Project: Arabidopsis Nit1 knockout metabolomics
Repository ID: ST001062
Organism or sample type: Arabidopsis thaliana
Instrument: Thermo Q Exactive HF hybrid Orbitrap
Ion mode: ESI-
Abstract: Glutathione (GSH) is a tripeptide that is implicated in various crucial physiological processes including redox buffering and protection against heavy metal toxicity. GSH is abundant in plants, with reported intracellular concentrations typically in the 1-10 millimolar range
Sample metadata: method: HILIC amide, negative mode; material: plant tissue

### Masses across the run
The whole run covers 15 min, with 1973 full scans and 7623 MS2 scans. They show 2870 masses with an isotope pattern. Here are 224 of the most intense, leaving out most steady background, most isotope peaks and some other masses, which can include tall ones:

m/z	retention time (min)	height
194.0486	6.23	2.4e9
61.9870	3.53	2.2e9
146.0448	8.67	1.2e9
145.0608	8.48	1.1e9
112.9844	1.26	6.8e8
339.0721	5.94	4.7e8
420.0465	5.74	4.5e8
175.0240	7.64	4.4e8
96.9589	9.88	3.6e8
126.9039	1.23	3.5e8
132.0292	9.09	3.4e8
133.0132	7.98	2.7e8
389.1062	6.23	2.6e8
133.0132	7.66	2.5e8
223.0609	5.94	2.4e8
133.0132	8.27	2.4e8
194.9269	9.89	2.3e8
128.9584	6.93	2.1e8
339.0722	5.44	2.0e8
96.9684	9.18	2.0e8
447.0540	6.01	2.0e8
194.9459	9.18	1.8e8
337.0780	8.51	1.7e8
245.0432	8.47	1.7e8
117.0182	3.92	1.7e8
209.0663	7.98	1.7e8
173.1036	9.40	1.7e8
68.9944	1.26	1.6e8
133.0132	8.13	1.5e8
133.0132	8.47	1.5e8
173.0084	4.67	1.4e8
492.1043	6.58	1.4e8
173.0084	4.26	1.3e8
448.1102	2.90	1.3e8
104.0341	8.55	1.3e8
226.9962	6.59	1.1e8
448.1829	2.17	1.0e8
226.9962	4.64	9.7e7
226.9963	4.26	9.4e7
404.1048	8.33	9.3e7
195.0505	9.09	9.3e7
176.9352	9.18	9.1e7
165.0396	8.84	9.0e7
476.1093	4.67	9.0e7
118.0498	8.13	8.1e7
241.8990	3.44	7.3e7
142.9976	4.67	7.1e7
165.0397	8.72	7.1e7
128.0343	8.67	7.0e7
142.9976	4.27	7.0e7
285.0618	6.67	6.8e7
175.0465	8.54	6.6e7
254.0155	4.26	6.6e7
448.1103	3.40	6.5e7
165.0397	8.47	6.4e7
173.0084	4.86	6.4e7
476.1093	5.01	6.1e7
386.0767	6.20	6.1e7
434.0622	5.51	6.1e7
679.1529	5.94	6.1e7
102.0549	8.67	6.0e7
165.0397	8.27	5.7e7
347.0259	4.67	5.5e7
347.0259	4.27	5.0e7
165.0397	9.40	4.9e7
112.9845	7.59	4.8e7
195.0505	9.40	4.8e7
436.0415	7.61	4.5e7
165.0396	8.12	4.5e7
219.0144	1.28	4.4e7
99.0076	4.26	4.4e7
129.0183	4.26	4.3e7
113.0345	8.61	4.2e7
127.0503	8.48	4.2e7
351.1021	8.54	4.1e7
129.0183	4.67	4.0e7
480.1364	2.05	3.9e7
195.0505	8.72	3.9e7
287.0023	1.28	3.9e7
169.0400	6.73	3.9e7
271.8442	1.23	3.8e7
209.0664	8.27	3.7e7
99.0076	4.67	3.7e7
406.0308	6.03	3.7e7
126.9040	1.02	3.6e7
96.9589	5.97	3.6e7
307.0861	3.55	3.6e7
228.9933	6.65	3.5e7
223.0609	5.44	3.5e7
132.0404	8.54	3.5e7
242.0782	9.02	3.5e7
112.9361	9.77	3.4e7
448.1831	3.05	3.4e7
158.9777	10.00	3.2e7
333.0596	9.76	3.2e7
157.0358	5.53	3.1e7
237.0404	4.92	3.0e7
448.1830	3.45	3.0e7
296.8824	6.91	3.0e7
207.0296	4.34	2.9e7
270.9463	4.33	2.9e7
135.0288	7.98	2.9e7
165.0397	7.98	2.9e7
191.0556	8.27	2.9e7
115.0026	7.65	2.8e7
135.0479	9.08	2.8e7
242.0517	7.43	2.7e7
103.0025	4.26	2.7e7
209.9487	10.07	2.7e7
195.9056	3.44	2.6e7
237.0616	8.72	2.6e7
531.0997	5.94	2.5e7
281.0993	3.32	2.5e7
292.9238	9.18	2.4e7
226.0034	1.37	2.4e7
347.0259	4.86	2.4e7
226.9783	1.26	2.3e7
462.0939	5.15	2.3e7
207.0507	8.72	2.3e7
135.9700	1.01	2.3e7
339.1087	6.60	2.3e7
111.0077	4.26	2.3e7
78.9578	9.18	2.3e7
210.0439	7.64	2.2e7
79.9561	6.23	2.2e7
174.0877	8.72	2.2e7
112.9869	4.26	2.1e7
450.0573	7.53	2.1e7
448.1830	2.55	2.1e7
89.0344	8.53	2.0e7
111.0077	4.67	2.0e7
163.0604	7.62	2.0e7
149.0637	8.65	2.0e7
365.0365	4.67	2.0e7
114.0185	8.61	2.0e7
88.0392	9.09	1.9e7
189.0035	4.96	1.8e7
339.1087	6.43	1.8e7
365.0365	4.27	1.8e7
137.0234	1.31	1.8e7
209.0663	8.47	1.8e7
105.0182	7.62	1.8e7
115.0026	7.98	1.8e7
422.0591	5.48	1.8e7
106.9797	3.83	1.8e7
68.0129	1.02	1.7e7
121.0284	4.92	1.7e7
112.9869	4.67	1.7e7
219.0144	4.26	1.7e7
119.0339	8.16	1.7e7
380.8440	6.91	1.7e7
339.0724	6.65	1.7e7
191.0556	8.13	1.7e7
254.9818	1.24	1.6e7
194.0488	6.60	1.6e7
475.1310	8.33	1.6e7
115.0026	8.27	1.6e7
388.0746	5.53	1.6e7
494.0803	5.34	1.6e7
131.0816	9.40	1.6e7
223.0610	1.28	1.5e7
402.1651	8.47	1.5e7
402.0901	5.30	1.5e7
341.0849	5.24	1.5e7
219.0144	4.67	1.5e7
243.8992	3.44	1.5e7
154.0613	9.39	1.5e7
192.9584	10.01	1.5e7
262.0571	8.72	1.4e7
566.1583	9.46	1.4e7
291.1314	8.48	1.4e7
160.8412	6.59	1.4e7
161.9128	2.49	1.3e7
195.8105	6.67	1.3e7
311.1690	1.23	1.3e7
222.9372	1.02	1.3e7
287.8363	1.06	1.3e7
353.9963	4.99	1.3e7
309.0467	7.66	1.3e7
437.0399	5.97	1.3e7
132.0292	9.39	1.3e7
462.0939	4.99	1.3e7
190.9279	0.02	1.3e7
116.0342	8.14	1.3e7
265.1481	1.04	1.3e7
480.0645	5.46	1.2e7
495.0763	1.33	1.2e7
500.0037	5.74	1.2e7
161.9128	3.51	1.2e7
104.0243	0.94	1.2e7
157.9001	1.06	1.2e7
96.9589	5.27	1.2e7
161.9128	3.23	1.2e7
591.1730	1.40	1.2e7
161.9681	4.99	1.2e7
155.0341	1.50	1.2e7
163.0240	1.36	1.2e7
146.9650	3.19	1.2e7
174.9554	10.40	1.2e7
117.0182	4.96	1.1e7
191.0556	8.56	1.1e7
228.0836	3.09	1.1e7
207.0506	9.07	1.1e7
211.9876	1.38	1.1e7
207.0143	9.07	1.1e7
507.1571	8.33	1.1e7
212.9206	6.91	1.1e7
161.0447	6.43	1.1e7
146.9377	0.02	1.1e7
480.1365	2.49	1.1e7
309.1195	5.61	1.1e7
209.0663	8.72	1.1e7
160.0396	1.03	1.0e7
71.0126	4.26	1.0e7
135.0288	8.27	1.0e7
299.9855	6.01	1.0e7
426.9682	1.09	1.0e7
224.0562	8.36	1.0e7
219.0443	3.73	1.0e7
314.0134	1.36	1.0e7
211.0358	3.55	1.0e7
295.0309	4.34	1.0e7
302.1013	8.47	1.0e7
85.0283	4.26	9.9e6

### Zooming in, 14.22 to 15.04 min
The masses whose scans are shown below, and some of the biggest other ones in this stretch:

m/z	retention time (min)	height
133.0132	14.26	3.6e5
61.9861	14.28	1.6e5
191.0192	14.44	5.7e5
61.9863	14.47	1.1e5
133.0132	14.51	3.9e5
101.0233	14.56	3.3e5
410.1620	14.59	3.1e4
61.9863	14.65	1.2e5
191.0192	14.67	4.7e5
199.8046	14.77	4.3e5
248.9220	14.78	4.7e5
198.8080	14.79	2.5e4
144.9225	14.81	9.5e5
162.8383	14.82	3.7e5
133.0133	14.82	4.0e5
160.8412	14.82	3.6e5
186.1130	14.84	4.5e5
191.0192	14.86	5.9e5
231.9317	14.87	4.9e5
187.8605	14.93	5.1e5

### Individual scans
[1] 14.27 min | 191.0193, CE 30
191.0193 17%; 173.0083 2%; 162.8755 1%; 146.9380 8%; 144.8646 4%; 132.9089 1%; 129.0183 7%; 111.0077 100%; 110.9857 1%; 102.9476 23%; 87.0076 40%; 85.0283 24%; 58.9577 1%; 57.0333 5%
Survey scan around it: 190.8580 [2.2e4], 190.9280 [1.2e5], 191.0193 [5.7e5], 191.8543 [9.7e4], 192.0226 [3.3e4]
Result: Citric acid, C6H8O7, [M-H]-, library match (level 2). SMILES O=C(O)CC(O)(CC(=O)O)C(=O)O.
Peak formulas, by exact mass:
  m/z 57.0333 C3H5O-
  m/z 85.0283 C4H5O2-
  m/z 87.0076 C3H3O3-
  m/z 111.0077 C5H3O3- (CH4O4 lost)
  m/z 129.0183 C5H5O4- (CH2O3 lost)
  m/z 173.0083 C6H5O6- (H2O lost)
  m/z 191.0193 C6H7O7- precursor

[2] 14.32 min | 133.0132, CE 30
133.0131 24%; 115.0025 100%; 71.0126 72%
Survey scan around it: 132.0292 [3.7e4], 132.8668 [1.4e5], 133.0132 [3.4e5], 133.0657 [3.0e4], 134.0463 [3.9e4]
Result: The ion is C4H5O5-. (p = 0.92).
Peak formulas, by exact mass:
  m/z 71.0126 C3H3O2- (CH2O3 lost)
  m/z 115.0025 C4H3O4- (H2O lost)
  m/z 133.0131 C4H5O5- precursor

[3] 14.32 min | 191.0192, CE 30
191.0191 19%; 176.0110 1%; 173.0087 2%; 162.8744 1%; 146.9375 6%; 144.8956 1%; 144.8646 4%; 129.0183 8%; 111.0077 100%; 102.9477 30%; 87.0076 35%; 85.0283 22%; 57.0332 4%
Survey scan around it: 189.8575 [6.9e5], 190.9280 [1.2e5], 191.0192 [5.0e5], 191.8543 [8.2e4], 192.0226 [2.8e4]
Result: Citric acid, C6H8O7, [M-H]-, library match (level 2). SMILES O=C(O)CC(O)(CC(=O)O)C(=O)O.
Peak formulas, by exact mass:
  m/z 57.0332 C3H5O-
  m/z 85.0283 C4H5O2-
  m/z 87.0076 C3H3O3-
  m/z 111.0077 C5H3O3- (CH4O4 lost)
  m/z 129.0183 C5H5O4- (CH2O3 lost)
  m/z 173.0087 C6H5O6- (H2O lost)
  m/z 191.0191 C6H7O7- precursor

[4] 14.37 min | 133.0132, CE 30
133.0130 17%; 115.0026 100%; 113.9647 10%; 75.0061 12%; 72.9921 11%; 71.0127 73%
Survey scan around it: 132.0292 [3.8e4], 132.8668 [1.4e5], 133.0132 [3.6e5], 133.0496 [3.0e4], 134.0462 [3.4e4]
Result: The ion is C4H5O5-. (p = 0.92).
Peak formulas, by exact mass:
  m/z 71.0127 C3H3O2- (CH2O3 lost)
  m/z 72.9921 C2HO3- (C2H4O2 lost)
  m/z 115.0026 C4H3O4- (H2O lost)
  m/z 133.0130 C4H5O5- precursor

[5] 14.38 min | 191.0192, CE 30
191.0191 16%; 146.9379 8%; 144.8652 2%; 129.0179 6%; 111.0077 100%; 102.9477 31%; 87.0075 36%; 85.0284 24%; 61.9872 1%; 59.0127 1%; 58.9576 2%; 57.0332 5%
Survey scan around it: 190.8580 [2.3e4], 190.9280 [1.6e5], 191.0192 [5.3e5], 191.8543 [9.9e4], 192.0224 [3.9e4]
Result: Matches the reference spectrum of Citric acid. Formula C6H8O7, ion [M-H]-, structure O=C(O)CC(O)(CC(=O)O)C(=O)O.
Peak formulas, by exact mass:
  m/z 57.0332 C3H5O-
  m/z 85.0284 C4H5O2-
  m/z 87.0075 C3H3O3-
  m/z 111.0077 C5H3O3- (CH4O4 lost)
  m/z 129.0179 C5H5O4- (CH2O3 lost)
  m/z 191.0191 C6H7O7- precursor

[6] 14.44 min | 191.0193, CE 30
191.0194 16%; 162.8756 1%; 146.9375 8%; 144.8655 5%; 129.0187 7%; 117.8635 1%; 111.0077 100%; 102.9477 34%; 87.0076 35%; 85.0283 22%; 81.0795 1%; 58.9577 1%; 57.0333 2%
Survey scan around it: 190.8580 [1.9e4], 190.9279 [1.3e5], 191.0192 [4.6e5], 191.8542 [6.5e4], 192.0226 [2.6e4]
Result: Neutral formula C6H8O7 ([M-H]-); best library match Citric acid, SMILES O=C(O)CC(O)(CC(=O)O)C(=O)O.
Peak formulas, by exact mass:
  m/z 57.0333 C3H5O-
  m/z 85.0283 C4H5O2-
  m/z 87.0076 C3H3O3-
  m/z 111.0077 C5H3O3- (CH4O4 lost)
  m/z 129.0187 C5H5O4- (CH2O3 lost)
  m/z 191.0194 C6H7O7- precursor

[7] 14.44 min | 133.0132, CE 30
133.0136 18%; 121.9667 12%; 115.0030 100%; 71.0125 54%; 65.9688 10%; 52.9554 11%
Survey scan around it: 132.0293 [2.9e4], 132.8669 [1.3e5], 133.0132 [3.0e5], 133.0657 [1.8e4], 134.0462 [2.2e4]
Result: The ion is C4H5O5-. (p = 0.92).
Peak formulas, by exact mass:
  m/z 71.0125 C3H3O2- (CH2O3 lost)
  m/z 115.0030 C4H3O4- (H2O lost)
  m/z 133.0136 C4H5O5- precursor

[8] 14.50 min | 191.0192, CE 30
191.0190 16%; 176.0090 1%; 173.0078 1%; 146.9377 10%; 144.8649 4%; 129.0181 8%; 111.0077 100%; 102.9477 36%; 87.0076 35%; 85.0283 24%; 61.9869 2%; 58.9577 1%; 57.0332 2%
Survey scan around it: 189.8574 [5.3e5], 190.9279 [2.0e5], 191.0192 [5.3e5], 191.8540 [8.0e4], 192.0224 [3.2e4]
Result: Neutral formula C6H8O7 ([M-H]-); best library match Citric acid, SMILES O=C(O)C(O)(CC(=O)O)CC(=O)O.
Peak formulas, by exact mass:
  m/z 57.0332 C3H5O-
  m/z 85.0283 C4H5O2-
  m/z 87.0076 C3H3O3-
  m/z 111.0077 C5H3O3- (CH4O4 lost)
  m/z 129.0181 C5H5O4- (CH2O3 lost)
  m/z 173.0078 C6H5O6- (H2O lost)
  m/z 191.0190 C6H7O7- precursor

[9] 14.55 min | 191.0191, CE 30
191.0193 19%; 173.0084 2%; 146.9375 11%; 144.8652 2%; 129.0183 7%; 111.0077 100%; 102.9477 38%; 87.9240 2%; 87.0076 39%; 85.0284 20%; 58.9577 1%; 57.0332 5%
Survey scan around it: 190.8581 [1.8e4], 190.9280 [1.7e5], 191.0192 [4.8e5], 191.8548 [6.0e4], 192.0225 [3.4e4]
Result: Neutral formula C6H8O7 ([M-H]-); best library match Citric acid, SMILES C(O)(CC(=O)O)(CC(=O)O)C(=O)O.
Peak formulas, by exact mass:
  m/z 57.0332 C3H5O-
  m/z 85.0284 C4H5O2-
  m/z 87.0076 C3H3O3-
  m/z 111.0077 C5H3O3- (CH4O4 lost)
  m/z 129.0183 C5H5O4- (CH2O3 lost)
  m/z 173.0084 C6H5O6- (H2O lost)
  m/z 191.0193 C6H7O7- precursor

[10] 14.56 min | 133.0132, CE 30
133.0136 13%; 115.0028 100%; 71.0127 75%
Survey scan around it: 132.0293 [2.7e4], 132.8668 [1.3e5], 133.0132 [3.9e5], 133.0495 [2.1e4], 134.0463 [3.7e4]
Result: The ion is C4H5O5-. (p = 0.92).
Peak formulas, by exact mass:
  m/z 71.0127 C3H3O2- (CH2O3 lost)
  m/z 115.0028 C4H3O4- (H2O lost)
  m/z 133.0136 C4H5O5- precursor

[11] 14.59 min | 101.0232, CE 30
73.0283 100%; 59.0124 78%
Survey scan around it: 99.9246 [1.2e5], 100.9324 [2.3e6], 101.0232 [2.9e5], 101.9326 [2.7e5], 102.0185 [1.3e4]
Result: The ion is C4H5O3-. (p = 0.91).
Peak formulas, by exact mass:
  m/z 59.0124 C2H3O2- (C2H2O lost)
  m/z 73.0283 C3H5O2- (CO lost)

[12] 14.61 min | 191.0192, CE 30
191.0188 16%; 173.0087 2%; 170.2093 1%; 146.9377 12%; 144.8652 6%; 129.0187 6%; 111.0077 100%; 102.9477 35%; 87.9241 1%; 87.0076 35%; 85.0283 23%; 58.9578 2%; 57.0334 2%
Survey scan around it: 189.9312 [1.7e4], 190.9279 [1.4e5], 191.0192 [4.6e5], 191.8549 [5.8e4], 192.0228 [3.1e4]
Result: Citric acid, C6H8O7, [M-H]-, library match (level 2). SMILES O=C(O)CC(O)(CC(=O)O)C(=O)O.
Peak formulas, by exact mass:
  m/z 57.0334 C3H5O-
  m/z 85.0283 C4H5O2-
  m/z 87.0076 C3H3O3-
  m/z 111.0077 C5H3O3- (CH4O4 lost)
  m/z 129.0187 C5H5O4- (CH2O3 lost)
  m/z 173.0087 C6H5O6- (H2O lost)
  m/z 191.0188 C6H7O7- precursor

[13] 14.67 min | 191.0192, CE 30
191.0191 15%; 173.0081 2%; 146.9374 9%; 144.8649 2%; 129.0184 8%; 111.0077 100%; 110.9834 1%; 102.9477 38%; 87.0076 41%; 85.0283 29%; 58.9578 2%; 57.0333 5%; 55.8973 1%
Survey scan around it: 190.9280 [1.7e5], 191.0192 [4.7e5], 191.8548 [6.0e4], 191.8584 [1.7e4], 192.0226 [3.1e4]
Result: Level 2: Citric acid | C6H8O7 | [M-H]- | O=C(O)CC(O)(CC(=O)O)C(=O)O.
Peak formulas, by exact mass:
  m/z 57.0333 C3H5O-
  m/z 85.0283 C4H5O2-
  m/z 87.0076 C3H3O3-
  m/z 111.0077 C5H3O3- (CH4O4 lost)
  m/z 129.0184 C5H5O4- (CH2O3 lost)
  m/z 173.0081 C6H5O6- (H2O lost)
  m/z 191.0191 C6H7O7- precursor

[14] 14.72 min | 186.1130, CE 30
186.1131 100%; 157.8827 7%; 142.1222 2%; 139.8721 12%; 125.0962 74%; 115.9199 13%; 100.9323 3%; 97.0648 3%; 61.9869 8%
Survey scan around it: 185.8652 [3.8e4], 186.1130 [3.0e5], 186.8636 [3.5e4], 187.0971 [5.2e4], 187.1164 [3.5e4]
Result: The ion is C9H16NO3-. (p = 1.00).
Peak formulas, by exact mass:
  m/z 125.0962 C8H13O- (CH3NO2 lost)
  m/z 186.1131 C9H16NO3- precursor

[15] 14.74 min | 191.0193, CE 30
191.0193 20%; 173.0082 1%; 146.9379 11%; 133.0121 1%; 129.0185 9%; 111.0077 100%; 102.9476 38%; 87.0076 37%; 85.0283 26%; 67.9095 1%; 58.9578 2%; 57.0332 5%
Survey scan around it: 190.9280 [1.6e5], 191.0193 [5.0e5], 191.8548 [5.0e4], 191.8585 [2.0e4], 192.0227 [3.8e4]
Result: [M-H]- of Citric acid (C6H8O7); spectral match. O=C(O)CC(O)(CC(=O)O)C(=O)O.
Peak formulas, by exact mass:
  m/z 57.0332 C3H5O-
  m/z 85.0283 C4H5O2-
  m/z 87.0076 C3H3O3-
  m/z 111.0077 C5H3O3- (CH4O4 lost)
  m/z 129.0185 C5H5O4- (CH2O3 lost)
  m/z 173.0082 C6H5O6- (H2O lost)
  m/z 191.0193 C6H7O7- precursor

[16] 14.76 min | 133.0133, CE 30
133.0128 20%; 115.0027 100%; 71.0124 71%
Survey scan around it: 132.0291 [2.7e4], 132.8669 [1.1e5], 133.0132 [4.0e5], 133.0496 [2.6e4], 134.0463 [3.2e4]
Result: The ion is C4H5O5-. (p = 0.92).
Peak formulas, by exact mass:
  m/z 71.0124 C3H3O2- (CH2O3 lost)
  m/z 115.0027 C4H3O4- (H2O lost)
  m/z 133.0128 C4H5O5- precursor

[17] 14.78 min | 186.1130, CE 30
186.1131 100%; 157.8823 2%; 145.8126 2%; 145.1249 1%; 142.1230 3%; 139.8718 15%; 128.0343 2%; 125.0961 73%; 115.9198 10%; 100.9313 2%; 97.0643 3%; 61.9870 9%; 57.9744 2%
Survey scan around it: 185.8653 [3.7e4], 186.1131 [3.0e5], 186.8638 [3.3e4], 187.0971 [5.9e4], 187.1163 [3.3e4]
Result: The ion is C9H16NO3-. (p = 1.00).
Peak formulas, by exact mass:
  m/z 97.0643 C6H9O- (C3H7NO2 lost)
  m/z 125.0961 C8H13O- (CH3NO2 lost)
  m/z 142.1230 C8H16NO- (CO2 lost)
  m/z 186.1131 C9H16NO3- precursor

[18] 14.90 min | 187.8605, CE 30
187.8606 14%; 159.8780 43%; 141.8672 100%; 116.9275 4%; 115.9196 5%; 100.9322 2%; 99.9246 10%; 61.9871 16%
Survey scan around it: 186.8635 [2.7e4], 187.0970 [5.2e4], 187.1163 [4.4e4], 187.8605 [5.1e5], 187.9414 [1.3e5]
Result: Reads as inorganic or metal-containing ion. (p = 0.80)

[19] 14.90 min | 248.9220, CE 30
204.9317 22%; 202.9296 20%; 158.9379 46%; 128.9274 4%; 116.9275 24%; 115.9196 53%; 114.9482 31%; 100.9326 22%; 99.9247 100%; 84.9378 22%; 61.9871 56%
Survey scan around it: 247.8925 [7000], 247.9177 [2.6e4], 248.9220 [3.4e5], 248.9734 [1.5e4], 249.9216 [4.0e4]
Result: Reads as inorganic or metal-containing ion. (p = 0.80)

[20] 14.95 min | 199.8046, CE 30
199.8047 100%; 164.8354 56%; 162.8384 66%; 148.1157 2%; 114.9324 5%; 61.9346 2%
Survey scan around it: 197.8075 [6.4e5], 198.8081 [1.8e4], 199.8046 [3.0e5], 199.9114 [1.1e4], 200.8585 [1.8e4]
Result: Reads as inorganic or metal-containing ion. (p = 0.80)

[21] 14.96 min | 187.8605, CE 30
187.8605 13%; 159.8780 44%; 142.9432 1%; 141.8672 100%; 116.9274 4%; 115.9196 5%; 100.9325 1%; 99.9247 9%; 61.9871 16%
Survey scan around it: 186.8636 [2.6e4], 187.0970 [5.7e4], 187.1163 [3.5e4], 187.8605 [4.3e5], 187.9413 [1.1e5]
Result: Reads as inorganic or metal-containing ion. (p = 0.80)

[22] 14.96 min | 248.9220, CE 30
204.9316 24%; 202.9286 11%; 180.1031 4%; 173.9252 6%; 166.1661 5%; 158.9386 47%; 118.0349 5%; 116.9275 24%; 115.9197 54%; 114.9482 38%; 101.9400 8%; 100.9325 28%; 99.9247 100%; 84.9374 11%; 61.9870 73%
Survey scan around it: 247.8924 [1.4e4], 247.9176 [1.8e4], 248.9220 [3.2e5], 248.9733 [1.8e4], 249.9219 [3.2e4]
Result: Reads as inorganic or metal-containing ion. (p = 0.80)

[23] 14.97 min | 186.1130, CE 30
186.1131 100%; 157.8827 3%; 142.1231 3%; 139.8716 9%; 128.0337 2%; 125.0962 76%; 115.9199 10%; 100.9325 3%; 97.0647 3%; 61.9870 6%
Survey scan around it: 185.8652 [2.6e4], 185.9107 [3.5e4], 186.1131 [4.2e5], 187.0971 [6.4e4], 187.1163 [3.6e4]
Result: [M-H]- of C9H17NO3; best candidate, uncertain: 9-amino-9-oxononanoic acid, NC(=O)CCCCCCCC(=O)O. (p = 0.59).
Peak formulas, by exact mass:
  m/z 97.0647 C6H9O- (C3H7NO2 lost)
  m/z 125.0962 C8H13O- (CH3NO2 lost)
  m/z 142.1231 C8H16NO- (CO2 lost)
  m/z 186.1131 C9H16NO3- precursor
Chance of each structure for C9H17NO3 [M-H]-:
  0.59 9-amino-9-oxononanoic acid, NC(=O)CCCCCCCC(=O)O
  0.04 3-(2-amino-2-oxoethyl)-5-methylhexanoic acid, CC(C)CC(CC(N)=O)CC(=O)O
  0.37 something else

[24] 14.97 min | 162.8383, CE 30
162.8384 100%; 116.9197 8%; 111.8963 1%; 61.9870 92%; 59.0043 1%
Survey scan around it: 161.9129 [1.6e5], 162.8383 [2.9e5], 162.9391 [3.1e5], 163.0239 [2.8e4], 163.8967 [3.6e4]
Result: Reads as inorganic or metal-containing ion. (p = 0.65) The spectrum may be mixed.

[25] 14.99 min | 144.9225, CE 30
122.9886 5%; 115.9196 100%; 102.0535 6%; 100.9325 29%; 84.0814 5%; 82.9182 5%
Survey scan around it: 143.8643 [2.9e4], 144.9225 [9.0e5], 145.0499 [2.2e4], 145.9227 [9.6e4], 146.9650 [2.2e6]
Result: Reads as inorganic or metal-containing ion. A better scan would help confirm this. (p = 0.76)

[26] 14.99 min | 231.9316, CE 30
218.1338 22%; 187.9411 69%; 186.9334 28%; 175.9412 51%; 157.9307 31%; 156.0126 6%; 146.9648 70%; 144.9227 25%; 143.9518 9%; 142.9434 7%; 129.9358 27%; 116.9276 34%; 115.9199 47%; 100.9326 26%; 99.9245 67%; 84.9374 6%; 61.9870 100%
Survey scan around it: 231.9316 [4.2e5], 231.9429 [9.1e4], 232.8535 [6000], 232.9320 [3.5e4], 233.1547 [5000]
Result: Reads as inorganic or metal-containing ion. (p = 0.80)

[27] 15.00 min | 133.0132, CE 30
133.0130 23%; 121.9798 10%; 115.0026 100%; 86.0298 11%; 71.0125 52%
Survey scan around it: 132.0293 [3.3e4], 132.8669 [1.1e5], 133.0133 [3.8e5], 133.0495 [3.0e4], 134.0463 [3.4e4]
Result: The ion is C4H5O5-. A better scan would help confirm this. (p = 0.98).
Peak formulas, by exact mass:
  m/z 71.0125 C3H3O2- (CH2O3 lost)
  m/z 115.0026 C4H3O4- (H2O lost)
  m/z 133.0130 C4H5O5- precursor

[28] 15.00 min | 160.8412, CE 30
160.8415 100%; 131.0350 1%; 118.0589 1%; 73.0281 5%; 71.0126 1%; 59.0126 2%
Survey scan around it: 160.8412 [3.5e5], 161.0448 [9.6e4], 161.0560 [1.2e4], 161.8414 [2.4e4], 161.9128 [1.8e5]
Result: Formula: undetermined. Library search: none.

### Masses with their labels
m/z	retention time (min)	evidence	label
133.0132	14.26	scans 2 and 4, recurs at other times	C4H5O5- (perhaps background, or a peak's tail)
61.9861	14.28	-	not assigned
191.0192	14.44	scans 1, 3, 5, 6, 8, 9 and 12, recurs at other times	putatively Citric acid, C6H8O7 [M-H]- (perhaps background, or a peak's tail)
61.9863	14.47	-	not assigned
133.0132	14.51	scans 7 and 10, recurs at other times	C4H5O5- (perhaps background, or a peak's tail)
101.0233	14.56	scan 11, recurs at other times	C4H5O3- (perhaps background, or a peak's tail)
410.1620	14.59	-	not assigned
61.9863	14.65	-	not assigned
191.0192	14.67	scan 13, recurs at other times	putatively Citric acid, C6H8O7 [M-H]- (perhaps background, or a peak's tail)
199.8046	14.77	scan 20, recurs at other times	probably an inorganic or metal-containing ion (perhaps background, or a peak's tail)
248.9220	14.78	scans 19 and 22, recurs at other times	probably an inorganic or metal-containing ion (perhaps background, or a peak's tail)
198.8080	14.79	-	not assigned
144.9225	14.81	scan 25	probably an inorganic or metal-containing ion
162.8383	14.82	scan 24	probably an inorganic or metal-containing ion
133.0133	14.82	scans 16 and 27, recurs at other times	C4H5O5- (perhaps background, or a peak's tail)
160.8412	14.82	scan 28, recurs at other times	not assigned (perhaps background, or a peak's tail)
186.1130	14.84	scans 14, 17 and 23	tentatively 9-amino-9-oxononanoic acid, C9H17NO3 [M-H]-
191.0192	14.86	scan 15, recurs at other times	putatively Citric acid, C6H8O7 [M-H]- (perhaps background, or a peak's tail)
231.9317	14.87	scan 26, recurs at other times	probably an inorganic or metal-containing ion (perhaps background, or a peak's tail)
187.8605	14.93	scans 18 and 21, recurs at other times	probably an inorganic or metal-containing ion (perhaps background, or a peak's tail)